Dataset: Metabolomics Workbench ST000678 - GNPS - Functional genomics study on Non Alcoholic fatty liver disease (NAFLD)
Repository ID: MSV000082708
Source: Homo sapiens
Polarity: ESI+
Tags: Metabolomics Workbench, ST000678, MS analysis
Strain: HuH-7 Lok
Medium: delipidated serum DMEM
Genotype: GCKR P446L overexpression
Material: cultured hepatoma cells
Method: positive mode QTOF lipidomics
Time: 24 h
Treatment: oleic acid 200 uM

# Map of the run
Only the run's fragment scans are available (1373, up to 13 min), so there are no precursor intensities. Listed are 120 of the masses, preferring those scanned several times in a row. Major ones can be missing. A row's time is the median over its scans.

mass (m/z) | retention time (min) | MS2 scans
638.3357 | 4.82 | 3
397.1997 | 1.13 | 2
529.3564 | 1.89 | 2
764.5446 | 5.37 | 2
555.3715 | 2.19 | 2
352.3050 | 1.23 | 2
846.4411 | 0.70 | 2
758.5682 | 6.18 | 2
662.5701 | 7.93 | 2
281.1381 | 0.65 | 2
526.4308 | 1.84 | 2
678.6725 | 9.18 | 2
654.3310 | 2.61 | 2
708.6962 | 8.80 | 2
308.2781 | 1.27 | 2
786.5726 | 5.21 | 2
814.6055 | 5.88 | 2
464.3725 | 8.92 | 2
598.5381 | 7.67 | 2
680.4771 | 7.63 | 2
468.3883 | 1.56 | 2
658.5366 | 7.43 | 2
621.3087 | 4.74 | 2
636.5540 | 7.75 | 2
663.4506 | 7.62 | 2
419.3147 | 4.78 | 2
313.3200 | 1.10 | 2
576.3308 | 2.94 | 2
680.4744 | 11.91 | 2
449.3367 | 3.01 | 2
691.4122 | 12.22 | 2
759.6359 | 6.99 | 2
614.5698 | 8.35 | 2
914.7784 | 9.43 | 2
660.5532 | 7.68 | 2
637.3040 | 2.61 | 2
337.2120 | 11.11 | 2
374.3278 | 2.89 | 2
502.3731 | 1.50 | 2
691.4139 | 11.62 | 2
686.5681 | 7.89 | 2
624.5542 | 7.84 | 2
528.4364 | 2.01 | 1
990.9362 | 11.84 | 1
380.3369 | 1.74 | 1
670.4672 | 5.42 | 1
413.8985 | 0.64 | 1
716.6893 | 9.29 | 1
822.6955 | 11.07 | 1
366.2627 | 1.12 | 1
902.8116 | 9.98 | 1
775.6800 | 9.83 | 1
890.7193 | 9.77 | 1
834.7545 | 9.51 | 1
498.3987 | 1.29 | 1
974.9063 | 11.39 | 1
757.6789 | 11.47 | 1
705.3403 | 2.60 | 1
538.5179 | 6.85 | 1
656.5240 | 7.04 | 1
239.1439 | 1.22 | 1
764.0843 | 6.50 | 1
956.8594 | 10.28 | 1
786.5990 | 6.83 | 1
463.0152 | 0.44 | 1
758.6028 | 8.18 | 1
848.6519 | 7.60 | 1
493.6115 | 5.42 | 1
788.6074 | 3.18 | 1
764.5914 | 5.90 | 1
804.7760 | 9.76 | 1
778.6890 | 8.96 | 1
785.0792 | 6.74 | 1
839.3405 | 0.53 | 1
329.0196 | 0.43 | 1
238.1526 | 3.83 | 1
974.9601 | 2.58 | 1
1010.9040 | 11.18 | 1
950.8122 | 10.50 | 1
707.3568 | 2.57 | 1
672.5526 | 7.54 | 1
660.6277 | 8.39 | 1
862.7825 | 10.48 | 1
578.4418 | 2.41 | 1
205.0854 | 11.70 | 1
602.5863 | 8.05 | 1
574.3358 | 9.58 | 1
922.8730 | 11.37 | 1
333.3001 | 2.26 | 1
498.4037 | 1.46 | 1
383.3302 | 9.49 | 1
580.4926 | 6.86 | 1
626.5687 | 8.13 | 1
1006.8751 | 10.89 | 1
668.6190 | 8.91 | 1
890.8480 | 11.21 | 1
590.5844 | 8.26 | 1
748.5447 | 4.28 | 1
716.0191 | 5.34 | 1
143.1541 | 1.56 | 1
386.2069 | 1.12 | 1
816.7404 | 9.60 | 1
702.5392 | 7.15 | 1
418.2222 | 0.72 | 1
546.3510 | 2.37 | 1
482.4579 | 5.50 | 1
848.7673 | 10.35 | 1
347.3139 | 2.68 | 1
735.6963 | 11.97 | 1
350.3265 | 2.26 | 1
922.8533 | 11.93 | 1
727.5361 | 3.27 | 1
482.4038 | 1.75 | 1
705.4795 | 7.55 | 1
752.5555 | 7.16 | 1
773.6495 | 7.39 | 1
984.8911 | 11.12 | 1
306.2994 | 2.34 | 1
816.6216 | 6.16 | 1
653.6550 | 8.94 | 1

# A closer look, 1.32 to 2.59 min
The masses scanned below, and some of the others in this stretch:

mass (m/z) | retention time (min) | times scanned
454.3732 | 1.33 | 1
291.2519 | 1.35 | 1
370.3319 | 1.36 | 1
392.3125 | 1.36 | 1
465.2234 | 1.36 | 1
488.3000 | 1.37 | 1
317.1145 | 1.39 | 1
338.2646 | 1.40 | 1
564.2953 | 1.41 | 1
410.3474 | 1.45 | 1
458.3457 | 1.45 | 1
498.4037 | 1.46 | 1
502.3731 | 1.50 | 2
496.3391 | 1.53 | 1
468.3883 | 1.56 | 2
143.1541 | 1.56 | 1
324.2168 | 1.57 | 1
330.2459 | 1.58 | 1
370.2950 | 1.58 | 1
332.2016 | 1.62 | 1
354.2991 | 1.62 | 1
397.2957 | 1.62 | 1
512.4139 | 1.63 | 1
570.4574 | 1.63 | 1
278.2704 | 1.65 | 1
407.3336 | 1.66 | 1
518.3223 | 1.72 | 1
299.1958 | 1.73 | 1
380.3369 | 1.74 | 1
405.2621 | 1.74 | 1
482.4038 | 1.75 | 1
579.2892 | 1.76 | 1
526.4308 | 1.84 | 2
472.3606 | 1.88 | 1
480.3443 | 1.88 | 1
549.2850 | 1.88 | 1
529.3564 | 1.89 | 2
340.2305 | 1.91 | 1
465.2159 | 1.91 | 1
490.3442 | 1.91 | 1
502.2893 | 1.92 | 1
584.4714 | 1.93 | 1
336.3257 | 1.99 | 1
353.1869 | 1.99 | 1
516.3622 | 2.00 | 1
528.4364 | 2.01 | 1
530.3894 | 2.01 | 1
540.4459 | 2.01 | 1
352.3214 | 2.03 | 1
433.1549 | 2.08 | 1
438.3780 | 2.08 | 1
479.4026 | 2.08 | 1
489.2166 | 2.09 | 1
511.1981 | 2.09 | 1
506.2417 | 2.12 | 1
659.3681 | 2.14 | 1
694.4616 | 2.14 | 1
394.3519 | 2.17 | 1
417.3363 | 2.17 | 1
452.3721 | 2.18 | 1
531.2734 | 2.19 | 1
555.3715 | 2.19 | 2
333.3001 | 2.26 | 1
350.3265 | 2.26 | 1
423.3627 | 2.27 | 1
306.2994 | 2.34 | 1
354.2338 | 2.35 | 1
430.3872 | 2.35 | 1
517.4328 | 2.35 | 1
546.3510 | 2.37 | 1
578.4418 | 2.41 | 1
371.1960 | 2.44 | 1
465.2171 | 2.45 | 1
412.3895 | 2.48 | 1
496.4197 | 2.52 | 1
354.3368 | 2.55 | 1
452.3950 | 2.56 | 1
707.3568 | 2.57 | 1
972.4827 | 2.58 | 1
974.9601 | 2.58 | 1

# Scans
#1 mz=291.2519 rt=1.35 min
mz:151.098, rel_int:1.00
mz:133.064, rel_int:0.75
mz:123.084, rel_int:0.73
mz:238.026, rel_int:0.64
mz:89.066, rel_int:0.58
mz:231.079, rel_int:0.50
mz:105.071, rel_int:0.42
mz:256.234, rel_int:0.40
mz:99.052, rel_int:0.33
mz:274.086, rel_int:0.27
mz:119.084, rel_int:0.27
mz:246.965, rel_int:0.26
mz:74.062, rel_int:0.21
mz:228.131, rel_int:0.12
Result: Best ion formula, uncertain: C16H35O4+. A better scan would help confirm this.

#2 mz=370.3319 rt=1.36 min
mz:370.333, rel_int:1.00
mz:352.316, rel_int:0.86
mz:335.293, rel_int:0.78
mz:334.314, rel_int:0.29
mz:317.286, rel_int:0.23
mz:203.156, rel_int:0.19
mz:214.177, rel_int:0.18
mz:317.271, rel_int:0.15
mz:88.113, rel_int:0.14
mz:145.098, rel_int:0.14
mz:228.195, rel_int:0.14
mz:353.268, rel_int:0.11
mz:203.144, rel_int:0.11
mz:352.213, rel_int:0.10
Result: Best ion formula, uncertain: C22H44NO3+. A better scan would help confirm this.

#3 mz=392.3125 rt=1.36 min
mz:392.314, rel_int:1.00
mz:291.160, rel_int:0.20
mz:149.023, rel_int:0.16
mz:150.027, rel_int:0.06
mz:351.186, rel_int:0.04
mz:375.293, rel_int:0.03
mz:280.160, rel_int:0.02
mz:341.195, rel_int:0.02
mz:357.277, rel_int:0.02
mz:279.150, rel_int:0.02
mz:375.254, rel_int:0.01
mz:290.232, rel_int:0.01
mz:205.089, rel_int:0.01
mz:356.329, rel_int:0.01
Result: The ion is C22H43NNaO3+. Another ion of the same compound would help confirm this.

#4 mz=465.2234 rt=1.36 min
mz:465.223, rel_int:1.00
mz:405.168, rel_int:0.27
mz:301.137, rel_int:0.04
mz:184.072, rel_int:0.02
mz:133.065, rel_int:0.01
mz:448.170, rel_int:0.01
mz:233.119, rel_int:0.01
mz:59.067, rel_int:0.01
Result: Best ion formula, uncertain: C26H34NaO6+. Another ion of the same compound would help confirm this.
Fragment ions:
m/z 465.223 C26H34NaO6+ precursor
m/z 405.168 C23H26NaO5+ (C3H8O lost)
m/z 133.065 C9H9O+

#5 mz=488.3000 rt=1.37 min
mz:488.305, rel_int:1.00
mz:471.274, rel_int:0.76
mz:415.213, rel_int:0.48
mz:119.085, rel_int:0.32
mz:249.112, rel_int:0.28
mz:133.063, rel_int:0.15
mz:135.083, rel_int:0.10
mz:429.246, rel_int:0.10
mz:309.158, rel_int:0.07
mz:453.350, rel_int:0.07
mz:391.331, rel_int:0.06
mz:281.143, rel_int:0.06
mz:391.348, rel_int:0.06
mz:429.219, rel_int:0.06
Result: Neutral losses: NH3 to 471.274. By mass alone: 119.085 C9H11+.

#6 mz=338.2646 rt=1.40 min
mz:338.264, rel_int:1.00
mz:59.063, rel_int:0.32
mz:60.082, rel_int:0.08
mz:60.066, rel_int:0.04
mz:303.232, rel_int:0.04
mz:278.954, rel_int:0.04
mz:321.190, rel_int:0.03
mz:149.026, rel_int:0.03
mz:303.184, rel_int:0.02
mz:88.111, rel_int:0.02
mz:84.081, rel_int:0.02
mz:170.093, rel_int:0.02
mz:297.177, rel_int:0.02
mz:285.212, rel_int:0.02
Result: By mass alone: 88.111 C5H14N+, 84.081 C5H10N+.

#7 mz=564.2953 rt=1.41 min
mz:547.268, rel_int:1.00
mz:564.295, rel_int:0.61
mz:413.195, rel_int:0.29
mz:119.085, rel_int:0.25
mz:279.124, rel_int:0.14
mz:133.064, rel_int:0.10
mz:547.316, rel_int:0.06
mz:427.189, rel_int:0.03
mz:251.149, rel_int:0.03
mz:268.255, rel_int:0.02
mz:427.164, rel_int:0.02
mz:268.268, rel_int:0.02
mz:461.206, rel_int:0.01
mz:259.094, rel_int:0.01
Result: Best ion formula, uncertain: C33H42NO7+.
Fragment ions:
m/z 564.295 C33H42NO7+ precursor
m/z 547.268 C33H39O7+ (NH3 lost)
m/z 413.195 C24H29O6+ (C9H13NO lost)
m/z 279.124 C15H19O5+
m/z 119.085 C9H11+

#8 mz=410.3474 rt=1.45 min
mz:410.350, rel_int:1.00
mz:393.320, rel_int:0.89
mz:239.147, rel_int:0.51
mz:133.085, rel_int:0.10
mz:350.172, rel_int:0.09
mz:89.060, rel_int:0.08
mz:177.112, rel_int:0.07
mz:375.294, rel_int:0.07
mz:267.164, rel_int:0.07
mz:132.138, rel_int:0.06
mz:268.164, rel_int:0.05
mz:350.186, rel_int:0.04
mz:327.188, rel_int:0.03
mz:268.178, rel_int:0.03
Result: C21H48NO6+; most likely C21H44O6 as [M+NH4]+. No structure assigned. Likely class: Organooxygen compounds. A better scan would help confirm this.
Fragment ions:
m/z 410.350 C21H48NO6+ precursor
m/z 393.320 C21H45O6+ (NH3 lost)
Ranked candidates for C21H44O6 [M+NH4]+:
2-[2-[2-[2-(2-undecoxyethoxy)ethoxy]ethoxy]ethoxy]ethanol, CCCCCCCCCCCOCCOCCOCCOCCOCCO (42%)
CCCCCCCC(C)CCOCCOCCOCCOCCOCCO (3%)
CC(C)CCCCCCCCOCCOCCOCCOCCOCCO (3%)
none of these (52%)

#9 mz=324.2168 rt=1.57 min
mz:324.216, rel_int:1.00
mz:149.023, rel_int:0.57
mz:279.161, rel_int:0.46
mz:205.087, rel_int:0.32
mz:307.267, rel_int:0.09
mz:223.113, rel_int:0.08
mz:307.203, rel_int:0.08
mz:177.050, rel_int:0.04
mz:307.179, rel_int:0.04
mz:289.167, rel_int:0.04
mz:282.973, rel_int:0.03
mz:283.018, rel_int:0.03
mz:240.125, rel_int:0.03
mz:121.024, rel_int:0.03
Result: The ion is C18H30NO4+. A better scan would help confirm this.

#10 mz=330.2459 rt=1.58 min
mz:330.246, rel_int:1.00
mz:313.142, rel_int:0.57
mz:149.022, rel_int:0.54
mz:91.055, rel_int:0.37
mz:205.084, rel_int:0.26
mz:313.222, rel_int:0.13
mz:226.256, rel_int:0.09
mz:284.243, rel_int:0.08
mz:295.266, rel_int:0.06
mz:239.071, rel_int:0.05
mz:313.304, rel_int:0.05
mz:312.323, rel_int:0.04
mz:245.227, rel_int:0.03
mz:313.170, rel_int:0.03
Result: Neutral losses: NH3 to 313.222, CH2O2 to 284.243. By mass alone: 91.055 C7H7+. Possible markers: 91.055 (benzyl or tropylium).

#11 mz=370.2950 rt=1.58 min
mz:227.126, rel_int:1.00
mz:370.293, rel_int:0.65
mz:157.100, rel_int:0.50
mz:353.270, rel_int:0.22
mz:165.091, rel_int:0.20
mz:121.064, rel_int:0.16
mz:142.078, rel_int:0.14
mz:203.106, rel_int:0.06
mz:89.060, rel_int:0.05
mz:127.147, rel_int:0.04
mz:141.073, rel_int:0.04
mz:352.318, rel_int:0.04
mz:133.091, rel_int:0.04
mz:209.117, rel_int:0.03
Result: C21H40NO4+; most likely C21H36O4 as [M+NH4]+. No structure assigned.
Fragment ions:
m/z 370.293 C21H40NO4+ precursor
m/z 353.270 C21H37O4+ (NH3 lost)
m/z 203.106 C13H15O2+
m/z 165.091 C10H13O2+
m/z 157.100 C12H13+
m/z 142.078 C11H10+•
m/z 121.064 C8H9O+
Ranked candidates for C21H36O4 [M+NH4]+:
CCCCCCC(C)(C)c1ccc(OCCOCCOCCO)cc1 (38%)
none of these (62%)

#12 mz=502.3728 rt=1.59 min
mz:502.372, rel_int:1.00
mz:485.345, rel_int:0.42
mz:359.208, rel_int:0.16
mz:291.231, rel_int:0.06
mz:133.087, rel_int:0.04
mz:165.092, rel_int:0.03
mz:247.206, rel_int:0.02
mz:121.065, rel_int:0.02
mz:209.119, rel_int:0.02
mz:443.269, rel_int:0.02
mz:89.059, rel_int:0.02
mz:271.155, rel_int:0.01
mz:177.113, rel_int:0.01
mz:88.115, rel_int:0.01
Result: C27H52NO7+; most likely C27H48O7 as [M+NH4]+. No structure assigned.
Fragment ions:
m/z 502.372 C27H52NO7+ precursor
m/z 485.345 C27H49O7+ (NH3 lost)
m/z 359.208 C18H31O7+ (C9H21N lost)
m/z 247.206 C17H27O+
m/z 121.065 C8H9O+
Ranked candidates for C27H48O7 [M+NH4]+:
CCCCCCC(C)(C)c1ccc(OCCOCCOCCOCCOCCOCCO)cc1 (13%)
CCCCCCCCCc1ccc(OCCOCCOCCOCCOCCOCCO)cc1 (12%)
none of these (75%)

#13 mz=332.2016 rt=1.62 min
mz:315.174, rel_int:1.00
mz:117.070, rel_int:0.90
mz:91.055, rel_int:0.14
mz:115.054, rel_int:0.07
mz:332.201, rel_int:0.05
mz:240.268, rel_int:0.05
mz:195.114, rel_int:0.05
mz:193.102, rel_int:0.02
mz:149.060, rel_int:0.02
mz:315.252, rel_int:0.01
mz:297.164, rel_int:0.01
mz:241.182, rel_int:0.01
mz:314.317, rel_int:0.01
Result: Best ion formula, uncertain: C23H26NO+.
Fragment ions:
m/z 332.201 C23H26NO+ precursor
m/z 315.174 C23H23O+ (NH3 lost)
m/z 117.070 C9H9+
m/z 115.054 C9H7+
m/z 91.055 C7H7+

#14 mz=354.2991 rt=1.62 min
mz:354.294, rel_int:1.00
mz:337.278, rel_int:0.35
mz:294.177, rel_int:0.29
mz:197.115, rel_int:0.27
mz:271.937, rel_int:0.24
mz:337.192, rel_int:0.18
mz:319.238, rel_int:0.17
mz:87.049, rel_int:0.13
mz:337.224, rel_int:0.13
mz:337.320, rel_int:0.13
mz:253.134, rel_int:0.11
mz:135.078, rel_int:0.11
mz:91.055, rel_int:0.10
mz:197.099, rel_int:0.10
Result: No confident match or formula.

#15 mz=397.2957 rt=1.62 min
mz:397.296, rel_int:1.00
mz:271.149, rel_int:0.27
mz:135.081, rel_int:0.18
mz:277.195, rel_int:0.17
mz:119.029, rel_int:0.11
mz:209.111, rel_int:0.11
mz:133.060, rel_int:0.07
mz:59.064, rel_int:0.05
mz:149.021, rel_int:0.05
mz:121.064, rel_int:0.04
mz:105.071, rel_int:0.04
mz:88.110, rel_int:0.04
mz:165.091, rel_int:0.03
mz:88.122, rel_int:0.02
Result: By mass alone: 135.081 C9H11O+, 105.071 C8H9+.

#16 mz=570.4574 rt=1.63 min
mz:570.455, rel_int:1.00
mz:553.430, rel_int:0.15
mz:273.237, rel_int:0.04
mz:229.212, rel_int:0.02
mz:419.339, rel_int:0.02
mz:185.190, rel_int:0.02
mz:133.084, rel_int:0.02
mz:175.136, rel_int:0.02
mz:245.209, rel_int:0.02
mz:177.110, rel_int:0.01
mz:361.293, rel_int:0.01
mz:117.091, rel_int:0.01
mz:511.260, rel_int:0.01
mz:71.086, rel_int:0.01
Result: Best ion formula, uncertain: C29H64NO9+. This spectrum alone may not be enough to confirm it.
Fragment ions:
m/z 570.455 C29H64NO9+ precursor
m/z 553.430 C29H61O9+ (NH3 lost)
m/z 185.190 C12H25O+
m/z 175.136 C12H17N+•
m/z 117.091 C6H13O2+
m/z 71.086 C5H11+
Ranked candidates for C29H60O9 [M+NH4]+:
CCCCCCCCCCCCCOCCOCCOCCOCCOCCOCCOCCOCCO (14%)
none of these (86%)

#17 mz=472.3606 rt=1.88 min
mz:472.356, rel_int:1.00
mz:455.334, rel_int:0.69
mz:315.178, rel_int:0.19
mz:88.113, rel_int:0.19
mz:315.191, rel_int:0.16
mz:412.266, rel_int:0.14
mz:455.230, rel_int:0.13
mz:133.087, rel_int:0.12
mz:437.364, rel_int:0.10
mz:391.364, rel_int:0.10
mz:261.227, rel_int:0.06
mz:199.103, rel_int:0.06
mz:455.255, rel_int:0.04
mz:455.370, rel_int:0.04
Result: Neutral losses: NH3 to 455.334. By mass alone: 133.087 C6H13O3+, 88.113 C5H14N+. Possible markers: 133.087 (polyethylene glycol unit).

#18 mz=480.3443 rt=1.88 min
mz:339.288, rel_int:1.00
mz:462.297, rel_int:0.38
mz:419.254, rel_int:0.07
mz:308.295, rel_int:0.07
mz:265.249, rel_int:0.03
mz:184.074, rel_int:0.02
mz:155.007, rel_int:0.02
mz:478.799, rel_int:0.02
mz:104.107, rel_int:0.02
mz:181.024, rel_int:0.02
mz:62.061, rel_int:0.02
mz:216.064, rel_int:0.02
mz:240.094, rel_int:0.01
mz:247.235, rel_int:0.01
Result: Best ion formula, uncertain: C24H51NO6P+.
Fragment ions:
m/z 339.288 C21H39O3+
m/z 308.295 C20H38NO+

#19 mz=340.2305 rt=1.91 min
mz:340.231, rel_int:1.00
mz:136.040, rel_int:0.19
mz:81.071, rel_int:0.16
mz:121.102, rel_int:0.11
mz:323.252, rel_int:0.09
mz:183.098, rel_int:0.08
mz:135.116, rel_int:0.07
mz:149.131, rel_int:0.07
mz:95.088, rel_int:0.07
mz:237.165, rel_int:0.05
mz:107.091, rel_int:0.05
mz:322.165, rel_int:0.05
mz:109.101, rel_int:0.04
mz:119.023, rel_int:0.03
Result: By mass alone: 135.116 C10H15+, 109.101 C8H13+.

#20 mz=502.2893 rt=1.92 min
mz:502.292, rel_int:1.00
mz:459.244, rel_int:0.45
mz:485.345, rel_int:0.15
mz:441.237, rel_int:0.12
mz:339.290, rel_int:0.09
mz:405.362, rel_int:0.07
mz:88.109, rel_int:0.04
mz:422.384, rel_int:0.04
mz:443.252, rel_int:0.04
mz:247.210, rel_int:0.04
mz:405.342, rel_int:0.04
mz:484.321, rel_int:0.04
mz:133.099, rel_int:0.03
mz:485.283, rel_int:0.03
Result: Best ion formula, uncertain: C23H46NNaO7P+. A better scan would help confirm this.

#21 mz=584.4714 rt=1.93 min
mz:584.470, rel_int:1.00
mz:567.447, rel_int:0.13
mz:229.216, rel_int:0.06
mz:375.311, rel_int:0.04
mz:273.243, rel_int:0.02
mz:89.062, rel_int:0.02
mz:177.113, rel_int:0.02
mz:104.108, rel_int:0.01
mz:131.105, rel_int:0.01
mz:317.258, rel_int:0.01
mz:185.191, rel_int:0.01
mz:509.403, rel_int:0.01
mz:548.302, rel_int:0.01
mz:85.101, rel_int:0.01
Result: Best ion formula, uncertain: C30H66NO9+. This spectrum alone may not be enough to confirm it.
Fragment ions:
m/z 584.470 C30H66NO9+ precursor
m/z 567.447 C30H63O9+ (NH3 lost)
m/z 509.403 C27H57O8+ (C3H9NO lost)
m/z 273.243 C16H33O3+
m/z 229.216 C14H29O2+
m/z 85.101 C6H13+
Ranked candidates for C30H62O9 [M+NH4]+:
CCCCCCCCCCCCCCOCCOCCOCCOCCOCCOCCOCCOCCO (23%)
none of these (77%)

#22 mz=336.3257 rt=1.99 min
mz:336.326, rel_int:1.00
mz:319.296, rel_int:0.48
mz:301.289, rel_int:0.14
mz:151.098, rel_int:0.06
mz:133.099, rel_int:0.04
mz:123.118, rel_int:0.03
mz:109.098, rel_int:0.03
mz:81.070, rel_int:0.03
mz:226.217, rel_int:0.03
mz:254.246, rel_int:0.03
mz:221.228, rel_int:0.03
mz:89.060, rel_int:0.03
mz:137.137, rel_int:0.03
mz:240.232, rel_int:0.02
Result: Best ion formula, uncertain: C22H42NO+.

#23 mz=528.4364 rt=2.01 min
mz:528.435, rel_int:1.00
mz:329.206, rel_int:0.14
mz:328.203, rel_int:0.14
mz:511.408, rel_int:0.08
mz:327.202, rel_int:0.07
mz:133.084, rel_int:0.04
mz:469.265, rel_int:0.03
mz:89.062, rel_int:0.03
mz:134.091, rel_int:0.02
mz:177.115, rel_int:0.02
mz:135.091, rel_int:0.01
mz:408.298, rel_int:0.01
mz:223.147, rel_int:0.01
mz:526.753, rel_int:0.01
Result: Best ion formula, uncertain: C27H60NO8+. What was isolated is the M+2 isotope of that ion.

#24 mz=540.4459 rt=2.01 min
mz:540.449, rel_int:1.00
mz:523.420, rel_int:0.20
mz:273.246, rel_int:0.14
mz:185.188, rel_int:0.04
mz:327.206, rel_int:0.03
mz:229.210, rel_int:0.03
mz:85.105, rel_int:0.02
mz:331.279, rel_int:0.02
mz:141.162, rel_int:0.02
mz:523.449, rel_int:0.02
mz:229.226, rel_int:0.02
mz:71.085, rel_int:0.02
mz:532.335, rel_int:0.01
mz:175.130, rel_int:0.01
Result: Neutral losses: NH3 to 523.420. By mass alone: 71.085 C5H11+.

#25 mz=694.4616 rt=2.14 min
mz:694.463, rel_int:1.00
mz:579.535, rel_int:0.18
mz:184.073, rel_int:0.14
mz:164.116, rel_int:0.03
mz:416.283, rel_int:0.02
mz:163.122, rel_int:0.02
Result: Best ion formula, uncertain: C35H69NO10P+.

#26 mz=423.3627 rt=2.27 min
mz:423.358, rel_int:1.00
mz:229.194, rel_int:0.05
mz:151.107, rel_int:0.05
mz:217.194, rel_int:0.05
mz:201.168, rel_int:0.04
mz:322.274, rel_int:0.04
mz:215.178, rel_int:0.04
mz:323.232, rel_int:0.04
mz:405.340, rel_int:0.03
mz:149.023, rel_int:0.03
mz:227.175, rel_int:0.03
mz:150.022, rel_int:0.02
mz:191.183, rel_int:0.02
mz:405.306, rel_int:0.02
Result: No confident match or formula.

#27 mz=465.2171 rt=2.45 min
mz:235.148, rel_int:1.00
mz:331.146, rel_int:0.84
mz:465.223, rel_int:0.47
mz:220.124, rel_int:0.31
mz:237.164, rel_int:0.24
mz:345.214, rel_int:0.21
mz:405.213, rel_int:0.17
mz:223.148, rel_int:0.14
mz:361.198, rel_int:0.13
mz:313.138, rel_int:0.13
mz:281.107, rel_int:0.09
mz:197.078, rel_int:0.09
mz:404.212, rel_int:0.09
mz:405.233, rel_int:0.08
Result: Candidate ion formulas, none certain: C18H33N4O10+, score 0.08.

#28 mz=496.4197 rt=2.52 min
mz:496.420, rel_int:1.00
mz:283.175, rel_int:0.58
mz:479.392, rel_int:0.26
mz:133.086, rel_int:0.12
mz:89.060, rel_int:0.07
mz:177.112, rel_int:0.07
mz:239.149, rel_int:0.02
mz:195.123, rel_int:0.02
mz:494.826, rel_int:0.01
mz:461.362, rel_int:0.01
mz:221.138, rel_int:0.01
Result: C26H58NO7+; most likely C26H54O7 as [M+NH4]+. No structure assigned.
Fragment ions:
m/z 496.420 C26H58NO7+ precursor
m/z 479.392 C26H55O7+ (NH3 lost)
m/z 283.175 C12H27O7+

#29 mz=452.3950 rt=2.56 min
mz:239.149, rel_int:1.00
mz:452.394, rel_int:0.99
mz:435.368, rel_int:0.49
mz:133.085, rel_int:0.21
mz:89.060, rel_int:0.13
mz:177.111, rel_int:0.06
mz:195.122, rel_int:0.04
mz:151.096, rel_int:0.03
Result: C24H54NO6+; most likely C24H50O6 as [M+NH4]+. No structure assigned.
Fragment ions:
m/z 452.394 C24H54NO6+ precursor
m/z 435.368 C24H51O6+ (NH3 lost)
m/z 239.149 C10H23O6+
Ranked candidates for C24H50O6 [M+NH4]+:
CCCCCCCCCCCCCCOCCOCCOCCOCCOCCO (43%)
CCCCCCCCCCCCC(C)OCCOCCOCCOCCOCCO (in silico) (5%)
none of these (52%)

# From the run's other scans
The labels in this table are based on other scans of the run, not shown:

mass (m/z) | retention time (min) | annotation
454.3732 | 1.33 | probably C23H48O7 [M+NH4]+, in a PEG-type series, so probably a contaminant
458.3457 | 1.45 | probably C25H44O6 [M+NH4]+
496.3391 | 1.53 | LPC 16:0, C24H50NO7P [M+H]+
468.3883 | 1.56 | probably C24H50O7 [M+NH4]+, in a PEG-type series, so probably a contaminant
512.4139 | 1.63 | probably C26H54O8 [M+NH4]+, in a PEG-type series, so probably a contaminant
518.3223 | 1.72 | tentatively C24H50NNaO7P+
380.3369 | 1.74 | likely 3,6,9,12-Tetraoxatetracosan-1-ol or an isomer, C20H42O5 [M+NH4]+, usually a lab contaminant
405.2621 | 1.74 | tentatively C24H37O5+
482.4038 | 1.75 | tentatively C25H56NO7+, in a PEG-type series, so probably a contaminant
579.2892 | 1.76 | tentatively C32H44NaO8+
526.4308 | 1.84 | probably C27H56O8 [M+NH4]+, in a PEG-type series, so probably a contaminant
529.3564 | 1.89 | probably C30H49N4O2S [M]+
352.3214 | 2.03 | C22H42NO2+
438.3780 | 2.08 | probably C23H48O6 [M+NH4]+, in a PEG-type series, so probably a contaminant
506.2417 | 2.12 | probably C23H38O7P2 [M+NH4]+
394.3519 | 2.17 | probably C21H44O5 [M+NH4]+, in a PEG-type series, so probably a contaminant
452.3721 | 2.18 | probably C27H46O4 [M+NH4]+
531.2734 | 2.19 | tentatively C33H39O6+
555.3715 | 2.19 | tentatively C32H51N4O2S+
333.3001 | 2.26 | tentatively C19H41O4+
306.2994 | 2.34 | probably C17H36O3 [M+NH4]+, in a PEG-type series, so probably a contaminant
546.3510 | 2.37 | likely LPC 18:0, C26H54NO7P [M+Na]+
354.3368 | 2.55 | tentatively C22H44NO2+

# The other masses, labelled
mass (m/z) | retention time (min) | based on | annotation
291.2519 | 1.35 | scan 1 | tentatively C16H35O4+
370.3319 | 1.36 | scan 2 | tentatively C22H44NO3+
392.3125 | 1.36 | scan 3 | probably C22H43NNaO3+
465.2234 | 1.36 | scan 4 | tentatively C26H34NaO6+
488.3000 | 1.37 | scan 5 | unknown
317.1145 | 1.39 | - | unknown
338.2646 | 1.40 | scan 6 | unknown
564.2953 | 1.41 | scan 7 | tentatively C33H42NO7+
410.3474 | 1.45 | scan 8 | probably C21H44O6 [M+NH4]+, in a PEG-type series, so probably a contaminant
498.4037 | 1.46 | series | likely a PEG-type polymer or detergent, one of a series 44.026 Da apart in neutral mass
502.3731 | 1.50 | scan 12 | probably C27H48O7 [M+NH4]+
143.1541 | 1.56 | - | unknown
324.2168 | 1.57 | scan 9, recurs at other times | probably C18H30NO4+ (perhaps background, or a peak's tail)
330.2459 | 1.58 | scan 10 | unknown
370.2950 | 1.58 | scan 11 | probably C21H36O4 [M+NH4]+
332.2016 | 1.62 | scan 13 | tentatively C23H26NO+
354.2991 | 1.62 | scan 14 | unknown
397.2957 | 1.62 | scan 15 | unknown
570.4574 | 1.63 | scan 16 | tentatively C29H64NO9+, in a PEG-type series, so probably a contaminant
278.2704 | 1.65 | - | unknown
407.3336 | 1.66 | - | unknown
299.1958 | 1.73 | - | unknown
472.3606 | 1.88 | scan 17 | unknown
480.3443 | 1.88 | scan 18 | tentatively C24H51NO6P+
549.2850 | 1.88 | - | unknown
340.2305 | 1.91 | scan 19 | unknown
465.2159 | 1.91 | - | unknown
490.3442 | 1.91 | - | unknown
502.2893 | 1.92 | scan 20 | tentatively C23H46NNaO7P+
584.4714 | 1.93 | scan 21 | tentatively C30H66NO9+
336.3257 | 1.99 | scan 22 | tentatively C22H42NO+
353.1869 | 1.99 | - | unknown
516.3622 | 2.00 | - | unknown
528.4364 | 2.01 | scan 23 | perhaps an isotope peak of C27H60NO8+
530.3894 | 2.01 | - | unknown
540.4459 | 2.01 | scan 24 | unknown
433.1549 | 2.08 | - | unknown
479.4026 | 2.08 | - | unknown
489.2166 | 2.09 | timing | probably [M+H]+ of the molecule that gives 506.2417 (C23H38O7P2)
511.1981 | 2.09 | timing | probably [M+Na]+ of the molecule that gives 506.2417 (C23H38O7P2)
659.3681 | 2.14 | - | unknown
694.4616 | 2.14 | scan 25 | tentatively C35H69NO10P+
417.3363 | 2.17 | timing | probably [M+H-H2O]+ of the molecule that gives 452.3721 (C27H46O4)
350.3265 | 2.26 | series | likely a PEG-type polymer or detergent, one of a series 44.026 Da apart in neutral mass
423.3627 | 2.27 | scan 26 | unknown
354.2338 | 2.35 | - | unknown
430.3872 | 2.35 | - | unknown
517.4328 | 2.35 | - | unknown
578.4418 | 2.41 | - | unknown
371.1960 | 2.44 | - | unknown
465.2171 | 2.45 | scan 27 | unknown
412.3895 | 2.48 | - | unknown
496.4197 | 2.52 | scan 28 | probably C26H54O7 [M+NH4]+, in a PEG-type series, so probably a contaminant
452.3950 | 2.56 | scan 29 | probably C24H50O6 [M+NH4]+, in a PEG-type series, so probably a contaminant
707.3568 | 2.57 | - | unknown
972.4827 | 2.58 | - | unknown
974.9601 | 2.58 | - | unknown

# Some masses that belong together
- At 2.12 min, 3 masses probably come from one molecule, C23H38O7P2: 506.2417 [M+NH4]+, 489.2166 [M+H]+ and 511.1981 [M+Na]+.
- At 2.18 min, 2 masses probably come from one molecule, C27H46O4: 452.3721 [M+NH4]+ and 417.3363 [M+H-H2O]+.